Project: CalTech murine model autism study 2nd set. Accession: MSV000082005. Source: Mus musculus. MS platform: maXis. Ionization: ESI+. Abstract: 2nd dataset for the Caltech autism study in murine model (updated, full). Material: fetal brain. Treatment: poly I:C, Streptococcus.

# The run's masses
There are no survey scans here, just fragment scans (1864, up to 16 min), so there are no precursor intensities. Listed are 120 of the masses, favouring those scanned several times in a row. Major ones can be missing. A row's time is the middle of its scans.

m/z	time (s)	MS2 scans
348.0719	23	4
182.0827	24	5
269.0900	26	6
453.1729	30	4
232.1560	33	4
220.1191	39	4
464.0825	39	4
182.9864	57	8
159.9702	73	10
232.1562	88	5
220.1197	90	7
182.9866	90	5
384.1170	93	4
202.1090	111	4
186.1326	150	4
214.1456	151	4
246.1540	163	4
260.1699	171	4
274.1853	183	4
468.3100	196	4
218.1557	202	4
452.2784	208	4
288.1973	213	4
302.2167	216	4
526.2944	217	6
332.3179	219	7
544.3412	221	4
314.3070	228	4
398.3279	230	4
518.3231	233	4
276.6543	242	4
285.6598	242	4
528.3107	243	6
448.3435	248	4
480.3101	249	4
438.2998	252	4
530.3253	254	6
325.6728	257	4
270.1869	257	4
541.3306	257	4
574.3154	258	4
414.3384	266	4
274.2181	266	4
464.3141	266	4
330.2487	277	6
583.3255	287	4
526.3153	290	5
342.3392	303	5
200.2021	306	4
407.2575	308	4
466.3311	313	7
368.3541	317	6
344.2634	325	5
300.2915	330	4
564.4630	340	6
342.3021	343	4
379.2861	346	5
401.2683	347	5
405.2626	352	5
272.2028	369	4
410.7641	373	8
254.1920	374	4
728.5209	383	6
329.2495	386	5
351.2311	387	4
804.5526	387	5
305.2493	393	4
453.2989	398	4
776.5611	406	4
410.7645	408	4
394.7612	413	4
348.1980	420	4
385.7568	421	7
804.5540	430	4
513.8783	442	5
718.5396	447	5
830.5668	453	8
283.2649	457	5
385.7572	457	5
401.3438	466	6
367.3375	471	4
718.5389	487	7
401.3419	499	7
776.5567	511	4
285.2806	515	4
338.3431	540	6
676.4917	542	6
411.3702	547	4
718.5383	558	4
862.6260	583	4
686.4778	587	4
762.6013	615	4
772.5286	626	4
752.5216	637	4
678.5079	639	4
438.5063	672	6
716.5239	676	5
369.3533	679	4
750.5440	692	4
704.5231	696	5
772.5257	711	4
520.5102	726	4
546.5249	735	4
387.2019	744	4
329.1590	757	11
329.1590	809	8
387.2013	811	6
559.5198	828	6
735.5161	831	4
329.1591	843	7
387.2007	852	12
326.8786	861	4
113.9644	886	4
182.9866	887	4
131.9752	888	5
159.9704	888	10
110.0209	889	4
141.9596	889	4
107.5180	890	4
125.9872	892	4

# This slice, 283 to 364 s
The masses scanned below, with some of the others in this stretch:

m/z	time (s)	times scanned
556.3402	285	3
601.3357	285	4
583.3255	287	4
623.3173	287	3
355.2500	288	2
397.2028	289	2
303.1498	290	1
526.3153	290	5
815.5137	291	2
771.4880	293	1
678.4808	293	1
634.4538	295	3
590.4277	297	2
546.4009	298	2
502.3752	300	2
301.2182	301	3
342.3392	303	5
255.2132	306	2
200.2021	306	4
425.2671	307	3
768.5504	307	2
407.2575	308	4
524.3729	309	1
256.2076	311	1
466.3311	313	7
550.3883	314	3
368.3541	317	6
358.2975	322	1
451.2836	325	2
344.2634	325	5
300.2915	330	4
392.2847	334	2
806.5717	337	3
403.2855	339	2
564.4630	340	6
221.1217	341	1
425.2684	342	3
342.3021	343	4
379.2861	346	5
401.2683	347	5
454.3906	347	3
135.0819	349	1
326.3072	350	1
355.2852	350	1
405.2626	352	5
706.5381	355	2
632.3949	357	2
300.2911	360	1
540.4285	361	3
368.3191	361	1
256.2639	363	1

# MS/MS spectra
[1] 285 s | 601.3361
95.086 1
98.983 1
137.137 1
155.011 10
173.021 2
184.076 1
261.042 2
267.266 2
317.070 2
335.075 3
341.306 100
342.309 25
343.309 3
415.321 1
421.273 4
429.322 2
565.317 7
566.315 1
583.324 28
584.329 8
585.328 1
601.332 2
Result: [M+H]+ of LPI 18:0, C27H53O12P. Confidence 0.94.
Peak formulas, by exact mass: 155.011 = C3H8O5P+; 341.306 = C21H41O3+; 565.317 = C27H50O10P+ (2 H2O lost); 583.324 = C27H52O11P+ (H2O lost); 601.332 = C27H54O12P+ precursor

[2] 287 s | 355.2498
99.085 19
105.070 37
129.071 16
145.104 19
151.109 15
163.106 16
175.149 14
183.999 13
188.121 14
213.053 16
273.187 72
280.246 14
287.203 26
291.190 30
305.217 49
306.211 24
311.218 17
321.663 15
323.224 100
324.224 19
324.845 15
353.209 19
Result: Best ion formula, uncertain: C20H35O5+. Some main peaks are unassigned, so the spectrum may be mixed.

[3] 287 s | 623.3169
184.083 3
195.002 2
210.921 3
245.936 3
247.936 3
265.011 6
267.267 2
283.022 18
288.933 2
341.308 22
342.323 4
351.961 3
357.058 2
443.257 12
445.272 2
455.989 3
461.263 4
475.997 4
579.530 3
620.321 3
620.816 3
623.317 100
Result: Comes out with scan 1, and together they fit one molecule, C27H53O12P, as [M+H]+ there and [M+Na]+ here. A weak lead: LPI 18:0, C27H53O12P, [M+Na]+. Confidence 0.52.
Peak formulas, by exact mass: 267.267 = C18H35O+; 341.308 = C21H41O3+; 443.257 = C21H41NaO6P+; 623.317 = C27H53NaO12P+ precursor

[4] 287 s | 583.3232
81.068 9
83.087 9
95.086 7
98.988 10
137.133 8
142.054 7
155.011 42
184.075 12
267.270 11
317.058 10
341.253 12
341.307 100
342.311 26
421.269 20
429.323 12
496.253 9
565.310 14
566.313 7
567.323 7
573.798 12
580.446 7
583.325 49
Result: Elutes with scan 1, and the two masses fit one molecule, C27H53O12P, as [M+H]+ there and [M+H-H2O]+ here. So this ion is probably C27H52O11P+.
Peak formulas, by exact mass: 83.087 = C6H11+; 95.086 = C7H11+; 137.133 = C10H17+; 155.011 = C3H8O5P+; 267.270 = C18H35O+; 341.307 = C21H41O3+; 429.323 = C24H45O6+; 583.325 = C27H52O11P+ precursor

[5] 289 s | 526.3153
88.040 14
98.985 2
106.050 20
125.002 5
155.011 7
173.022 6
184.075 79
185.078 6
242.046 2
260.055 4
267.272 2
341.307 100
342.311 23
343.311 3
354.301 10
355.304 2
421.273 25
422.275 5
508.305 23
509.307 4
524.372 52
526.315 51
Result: [M+H]+ of LPS 18:0, C24H48NO9P. Confidence 0.92.
Peak formulas, by exact mass: 88.040 = C3H6NO2+; 106.050 = C3H8NO3+; 125.002 = C2H6O4P+; 155.011 = C3H8O5P+; 173.022 = C3H10O6P+; 184.075 = C5H15NO4P+; 341.307 = C21H41O3+; 354.301 = C21H40NO3+; 421.273 = C21H42O6P+; 508.305 = C24H47NO8P+ (H2O lost); 526.315 = C24H49NO9P+ precursor

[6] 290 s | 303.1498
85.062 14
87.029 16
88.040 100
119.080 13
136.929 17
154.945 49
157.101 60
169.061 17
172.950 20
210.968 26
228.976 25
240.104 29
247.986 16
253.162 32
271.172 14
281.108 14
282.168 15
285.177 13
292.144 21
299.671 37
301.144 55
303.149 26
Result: Low-mass fragments fit 88.040 C3H6NO2+. No formula scored well. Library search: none.

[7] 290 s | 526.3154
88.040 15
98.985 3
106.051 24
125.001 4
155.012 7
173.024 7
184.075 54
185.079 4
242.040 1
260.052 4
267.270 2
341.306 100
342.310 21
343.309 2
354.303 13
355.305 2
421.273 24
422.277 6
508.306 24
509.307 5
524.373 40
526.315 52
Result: [M+H]+ of LPS 18:0, C24H48NO9P. Confidence 0.95.
Peak formulas, by exact mass: 88.040 = C3H6NO2+; 106.051 = C3H8NO3+; 184.075 = C5H15NO4P+; 341.306 = C21H41O3+; 354.303 = C21H40NO3+; 421.273 = C21H42O6P+; 508.306 = C24H47NO8P+ (H2O lost); 526.315 = C24H49NO9P+ precursor

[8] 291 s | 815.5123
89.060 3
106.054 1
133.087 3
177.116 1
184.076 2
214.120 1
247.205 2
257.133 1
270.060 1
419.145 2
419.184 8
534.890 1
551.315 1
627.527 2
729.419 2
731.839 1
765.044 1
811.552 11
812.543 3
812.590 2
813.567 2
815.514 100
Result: Low-mass fragments fit 89.060 C4H9O2+. No formula scored well. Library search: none.

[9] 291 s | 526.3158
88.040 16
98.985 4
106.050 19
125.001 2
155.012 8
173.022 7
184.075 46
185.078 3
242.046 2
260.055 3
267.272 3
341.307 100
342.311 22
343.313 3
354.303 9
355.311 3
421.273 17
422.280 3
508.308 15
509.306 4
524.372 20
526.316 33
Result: [M+H]+ of LPS 18:0, C24H48NO9P. Confidence 0.92.
Peak formulas, by exact mass: 88.040 = C3H6NO2+; 98.985 = H4O4P+; 106.050 = C3H8NO3+; 155.012 = C3H8O5P+; 173.022 = C3H10O6P+; 184.075 = C5H15NO4P+; 341.307 = C21H41O3+; 354.303 = C21H40NO3+; 421.273 = C21H42O6P+; 508.308 = C24H47NO8P+ (H2O lost); 526.316 = C24H49NO9P+ precursor

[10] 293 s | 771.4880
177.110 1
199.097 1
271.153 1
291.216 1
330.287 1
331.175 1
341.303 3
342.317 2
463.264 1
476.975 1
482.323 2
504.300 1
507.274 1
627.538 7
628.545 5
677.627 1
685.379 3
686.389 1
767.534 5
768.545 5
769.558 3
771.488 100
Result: Best ion formula, uncertain: C39H72NaO13+. Another ion of the same compound would help confirm this.

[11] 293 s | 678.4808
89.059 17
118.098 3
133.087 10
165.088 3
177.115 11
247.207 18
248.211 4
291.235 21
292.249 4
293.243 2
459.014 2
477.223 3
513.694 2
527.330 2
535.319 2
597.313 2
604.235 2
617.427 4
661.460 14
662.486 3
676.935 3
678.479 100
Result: Ion C35H68NO11+, likely [M+NH4]+ of C35H64O11; structure open. Confidence 0.75. Likely class: Phenol ethers.
Peak formulas, by exact mass: 89.059 = C4H9O2+; 133.087 = C6H13O3+; 177.115 = C8H17O4+; 247.207 = C17H27O+; 291.235 = C19H31O2+; 292.249 = C15H34NO4+; 535.319 = C26H47O11+; 617.427 = C33H61O10+ (C2H7NO lost); 661.460 = C35H65O11+ (NH3 lost); 678.479 = C35H68NO11+ precursor
Candidates for C35H64O11 [M+NH4]+, with the chance of each: 43% CCCCCCCCCc1ccc(OCCOCCOCCOCCOCCOCCOCCOCCOCCOCCO)cc1; 11% CCCCCCCCCc1ccccc1OCCOCCOCCOCCOCCOCCOCCOCCOCCOCCO; 3% CC(C)CCCCCCc1ccc(OCCOCCOCCOCCOCCOCCOCCOCCOCCOCCO)cc1; 43% not listed

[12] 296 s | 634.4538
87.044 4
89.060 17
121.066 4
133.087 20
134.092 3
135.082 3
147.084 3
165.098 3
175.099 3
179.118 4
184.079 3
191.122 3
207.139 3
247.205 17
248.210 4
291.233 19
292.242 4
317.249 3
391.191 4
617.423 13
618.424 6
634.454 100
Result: Composition C33H64NO10+; not identified further. Confidence 1.00.
Peak formulas, by exact mass: 87.044 = C4H7O2+; 89.060 = C4H9O2+; 121.066 = C8H9O+; 133.087 = C6H13O3+; 135.082 = C9H11O+; 175.099 = C8H15O4+; 207.139 = C13H19O2+; 247.205 = C17H27O+; 291.233 = C19H31O2+; 317.249 = C21H33O2+; 634.454 = C33H64NO10+ precursor

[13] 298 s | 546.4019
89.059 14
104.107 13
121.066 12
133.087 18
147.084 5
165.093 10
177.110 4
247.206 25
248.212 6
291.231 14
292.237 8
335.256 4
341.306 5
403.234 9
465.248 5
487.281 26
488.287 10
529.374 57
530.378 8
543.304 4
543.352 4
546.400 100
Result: Composition C29H56NO8+; not identified further. Confidence 0.98.
Peak formulas, by exact mass: 121.066 = C8H9O+; 165.093 = C10H13O2+; 247.206 = C17H27O+; 291.231 = C19H31O2+; 341.306 = C21H41O3+; 403.234 = C20H35O8+; 529.374 = C29H53O8+ (NH3 lost); 546.400 = C29H56NO8+ precursor

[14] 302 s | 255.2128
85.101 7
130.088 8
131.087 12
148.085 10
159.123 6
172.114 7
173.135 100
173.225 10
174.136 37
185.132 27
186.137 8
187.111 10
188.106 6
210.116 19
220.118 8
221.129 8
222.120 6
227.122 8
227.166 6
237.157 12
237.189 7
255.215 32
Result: Composition C19H27+; not identified further. A better scan would help confirm this. Confidence 0.94.
Peak formulas, by exact mass: 85.101 = C6H13+; 131.087 = C10H11+; 173.135 = C13H17+ (C6H10 lost); 185.132 = C14H17+ (C5H10 lost); 255.215 = C19H27+ precursor
Candidates, with the chance of each: 25% 18-Norabieta-8,11,13-trien-4-ol, CC(C)c1ccc2c(c1)CCC1C(C)(O)CCCC21C as [M+H-H2O]+; 5% CC1=CCCC2(C)c3ccc(C(C)C)cc3CCC12 as [M+H]+ (in silico); 3% CC1=CCC2(C)c3ccc(C(C)C)cc3CCC2C1 as [M+H]+; 67% not listed

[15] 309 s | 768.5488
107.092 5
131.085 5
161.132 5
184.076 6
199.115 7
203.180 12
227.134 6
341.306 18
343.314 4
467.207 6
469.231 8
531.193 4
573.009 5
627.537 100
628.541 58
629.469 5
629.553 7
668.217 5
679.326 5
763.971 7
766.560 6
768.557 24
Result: Best ion formula, uncertain: C43H79NO8P+. Confidence 0.82.
Peak formulas, by exact mass: 161.132 = C12H17+; 199.115 = C14H15O+; 203.180 = C15H23+; 341.306 = C21H41O3+; 627.537 = C41H71O4+; 768.557 = C43H79NO8P+ precursor

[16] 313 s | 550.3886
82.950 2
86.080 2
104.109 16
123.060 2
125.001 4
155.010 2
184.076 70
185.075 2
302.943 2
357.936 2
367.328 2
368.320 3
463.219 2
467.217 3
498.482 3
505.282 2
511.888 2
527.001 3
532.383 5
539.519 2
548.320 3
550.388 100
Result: [M+H]+ of LPC 20:1, C28H56NO7P (rule-based lipid annotation). The chain is known only by its carbons and double bonds.
Peak formulas, by exact mass: 104.109 = C5H14NO+; 125.001 = C2H6O4P+; 532.383 = C28H55NO6P+ (H2O lost); 550.388 = C28H57NO7P+ precursor

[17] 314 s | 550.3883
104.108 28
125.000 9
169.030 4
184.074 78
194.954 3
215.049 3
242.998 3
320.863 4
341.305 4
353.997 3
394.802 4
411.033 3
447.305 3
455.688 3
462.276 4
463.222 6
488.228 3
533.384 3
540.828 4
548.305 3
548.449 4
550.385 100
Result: [M+H]+ of LPC 20:1, C28H56NO7P (rule-based lipid annotation).
Peak formulas, by exact mass: 104.108 = C5H14NO+; 125.000 = C2H6O4P+; 184.074 = C5H15NO4P+; 341.305 = C21H41O3+; 550.385 = C28H57NO7P+ precursor

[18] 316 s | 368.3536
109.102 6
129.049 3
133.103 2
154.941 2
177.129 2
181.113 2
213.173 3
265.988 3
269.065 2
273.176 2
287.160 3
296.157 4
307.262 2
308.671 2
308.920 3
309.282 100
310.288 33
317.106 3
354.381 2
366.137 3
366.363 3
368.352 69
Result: Composition C23H46NO2+; not identified further. Confidence 0.99.
Peak formulas, by exact mass: 109.102 = C8H13+; 309.282 = C20H37O2+ (C3H9N lost); 368.352 = C23H46NO2+ precursor

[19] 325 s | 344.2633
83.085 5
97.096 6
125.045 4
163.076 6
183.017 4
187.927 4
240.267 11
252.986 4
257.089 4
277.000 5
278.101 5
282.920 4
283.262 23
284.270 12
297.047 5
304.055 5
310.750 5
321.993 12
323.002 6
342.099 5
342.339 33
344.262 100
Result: Low-mass fragments fit 83.085 C6H11+. No formula scored well. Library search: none.

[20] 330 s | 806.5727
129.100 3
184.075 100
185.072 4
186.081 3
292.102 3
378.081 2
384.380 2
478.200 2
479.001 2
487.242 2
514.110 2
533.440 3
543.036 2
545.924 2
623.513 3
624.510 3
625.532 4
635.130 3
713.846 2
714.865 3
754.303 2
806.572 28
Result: Lipid: PC 38:6 (C46H80NO8P, [M+H]+).
Peak formulas, by exact mass: 184.075 = C5H15NO4P+; 806.572 = C46H81NO8P+ precursor

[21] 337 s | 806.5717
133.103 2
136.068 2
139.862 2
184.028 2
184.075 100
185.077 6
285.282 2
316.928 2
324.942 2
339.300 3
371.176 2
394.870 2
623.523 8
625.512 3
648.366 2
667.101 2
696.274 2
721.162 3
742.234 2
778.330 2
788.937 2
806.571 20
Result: Level 3: PC 38:6 | C46H80NO8P | [M+H]+. Sum composition; the individual chains are not resolved.
Peak formulas, by exact mass: 184.075 = C5H15NO4P+; 806.571 = C46H81NO8P+ precursor

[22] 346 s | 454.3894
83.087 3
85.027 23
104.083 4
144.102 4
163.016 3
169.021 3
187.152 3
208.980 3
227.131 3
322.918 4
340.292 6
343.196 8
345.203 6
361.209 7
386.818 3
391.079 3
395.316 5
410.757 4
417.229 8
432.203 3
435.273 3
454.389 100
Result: Best ion formula, uncertain: C27H52NO4+.

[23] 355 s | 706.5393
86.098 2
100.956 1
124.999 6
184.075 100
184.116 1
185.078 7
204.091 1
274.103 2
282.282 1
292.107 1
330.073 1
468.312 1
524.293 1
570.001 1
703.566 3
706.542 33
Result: PC 30:0, C38H76NO8P, [M+H]+; phosphatidylcholine by its class-specific fragments. Sum composition; the individual chains are not resolved.
Peak formulas, by exact mass: 124.999 = C2H6O4P+; 184.075 = C5H15NO4P+; 706.542 = C38H77NO8P+ precursor

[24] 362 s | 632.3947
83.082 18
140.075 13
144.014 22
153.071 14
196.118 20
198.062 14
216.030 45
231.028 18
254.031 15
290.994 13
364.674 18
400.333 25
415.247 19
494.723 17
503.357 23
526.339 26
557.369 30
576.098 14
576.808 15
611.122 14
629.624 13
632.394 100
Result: Ion C31H58N3O8S+, likely [M+H]+ of C31H57N3O8S; structure open. A better scan would help confirm this. Confidence 0.81.
Peak formulas, by exact mass: 198.062 = C5H12NO7+; 400.333 = C25H42N3O+; 503.357 = C26H51N2O5S+; 557.369 = C29H53N2O6S+ (C2H5NO2 lost); 632.394 = C31H58N3O8S+ precursor
Candidates for C31H57N3O8S [M+H]+, with the chance of each: 18% CCCCCCCCCCCCCCCCCCOC(=O)CCSCC(NC(=O)CCC(N)C(=O)O)C(=O)NCC(=O)O (in silico); 82% not listed

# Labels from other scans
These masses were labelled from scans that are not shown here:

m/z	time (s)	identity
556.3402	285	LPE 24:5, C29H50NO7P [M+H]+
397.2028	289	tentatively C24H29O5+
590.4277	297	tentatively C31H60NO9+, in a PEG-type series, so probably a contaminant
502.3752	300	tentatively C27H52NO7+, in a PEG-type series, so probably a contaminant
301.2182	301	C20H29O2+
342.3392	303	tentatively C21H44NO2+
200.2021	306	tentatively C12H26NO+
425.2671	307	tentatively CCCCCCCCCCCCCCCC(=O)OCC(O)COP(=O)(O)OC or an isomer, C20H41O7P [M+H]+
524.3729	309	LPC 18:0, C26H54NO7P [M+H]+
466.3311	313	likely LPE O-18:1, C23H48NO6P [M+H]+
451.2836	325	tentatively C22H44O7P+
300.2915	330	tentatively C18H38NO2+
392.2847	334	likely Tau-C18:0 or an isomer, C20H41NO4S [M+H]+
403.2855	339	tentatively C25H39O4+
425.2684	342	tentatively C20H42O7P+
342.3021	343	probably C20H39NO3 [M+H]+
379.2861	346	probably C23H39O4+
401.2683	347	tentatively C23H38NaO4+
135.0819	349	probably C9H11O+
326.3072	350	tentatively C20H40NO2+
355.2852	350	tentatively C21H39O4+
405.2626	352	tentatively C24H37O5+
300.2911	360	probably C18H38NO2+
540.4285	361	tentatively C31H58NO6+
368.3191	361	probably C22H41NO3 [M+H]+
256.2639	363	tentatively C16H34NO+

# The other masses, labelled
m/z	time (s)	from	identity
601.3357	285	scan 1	LPI 18:0, C27H53O12P [M+H]+
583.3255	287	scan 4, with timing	probably [M+H-H2O]+ of the molecule that gives 601.3357 (LPI 18:0)
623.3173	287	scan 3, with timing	probably [M+Na]+ of the molecule that gives 601.3357 (LPI 18:0)
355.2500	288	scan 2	tentatively C20H35O5+ (the spectrum may be mixed)
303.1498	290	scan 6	no label
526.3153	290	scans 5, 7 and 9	LPS 18:0, C24H48NO9P [M+H]+
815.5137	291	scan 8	no label
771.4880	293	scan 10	tentatively C39H72NaO13+
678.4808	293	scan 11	probably C35H64O11 [M+NH4]+, in a PEG-type series, so probably a contaminant
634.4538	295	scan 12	C33H64NO10+, in a PEG-type series, so probably a contaminant
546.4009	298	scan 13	C29H56NO8+, in a PEG-type series, so probably a contaminant
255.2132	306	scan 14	probably C19H27+
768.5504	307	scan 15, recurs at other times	tentatively C43H79NO8P+ (perhaps background, or a peak's tail)
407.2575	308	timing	probably [M+H-H2O]+ of the molecule that gives 425.2671 (tentatively CCCCCCCCCCCCCCCC(=O)OCC(O)COP(=O)(O)OC or an isomer)
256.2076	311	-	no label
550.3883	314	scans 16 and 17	LPC 20:1, C28H56NO7P [M+H]+
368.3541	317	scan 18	C23H46NO2+
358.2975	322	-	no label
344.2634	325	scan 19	no label
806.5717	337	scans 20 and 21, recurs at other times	PC 38:6, C46H80NO8P [M+H]+ (perhaps background, or a peak's tail)
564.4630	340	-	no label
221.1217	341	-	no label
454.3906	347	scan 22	tentatively C27H52NO4+
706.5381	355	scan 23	PC 30:0, C38H76NO8P [M+H]+
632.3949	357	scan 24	probably C31H57N3O8S [M+H]+

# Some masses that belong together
- At 285 s, 3 masses probably come from one molecule, LPI 18:0 (C27H53O12P): 601.3357 [M+H]+, 623.3173 [M+Na]+ and 583.3255 [M+H-H2O]+.
- At 307 s, 2 masses probably come from one molecule, tentatively CCCCCCCCCCCCCCCC(=O)OCC(O)COP(=O)(O)OC or an isomer (C20H41O7P): 425.2671 [M+H]+ and 407.2575 [M+H-H2O]+.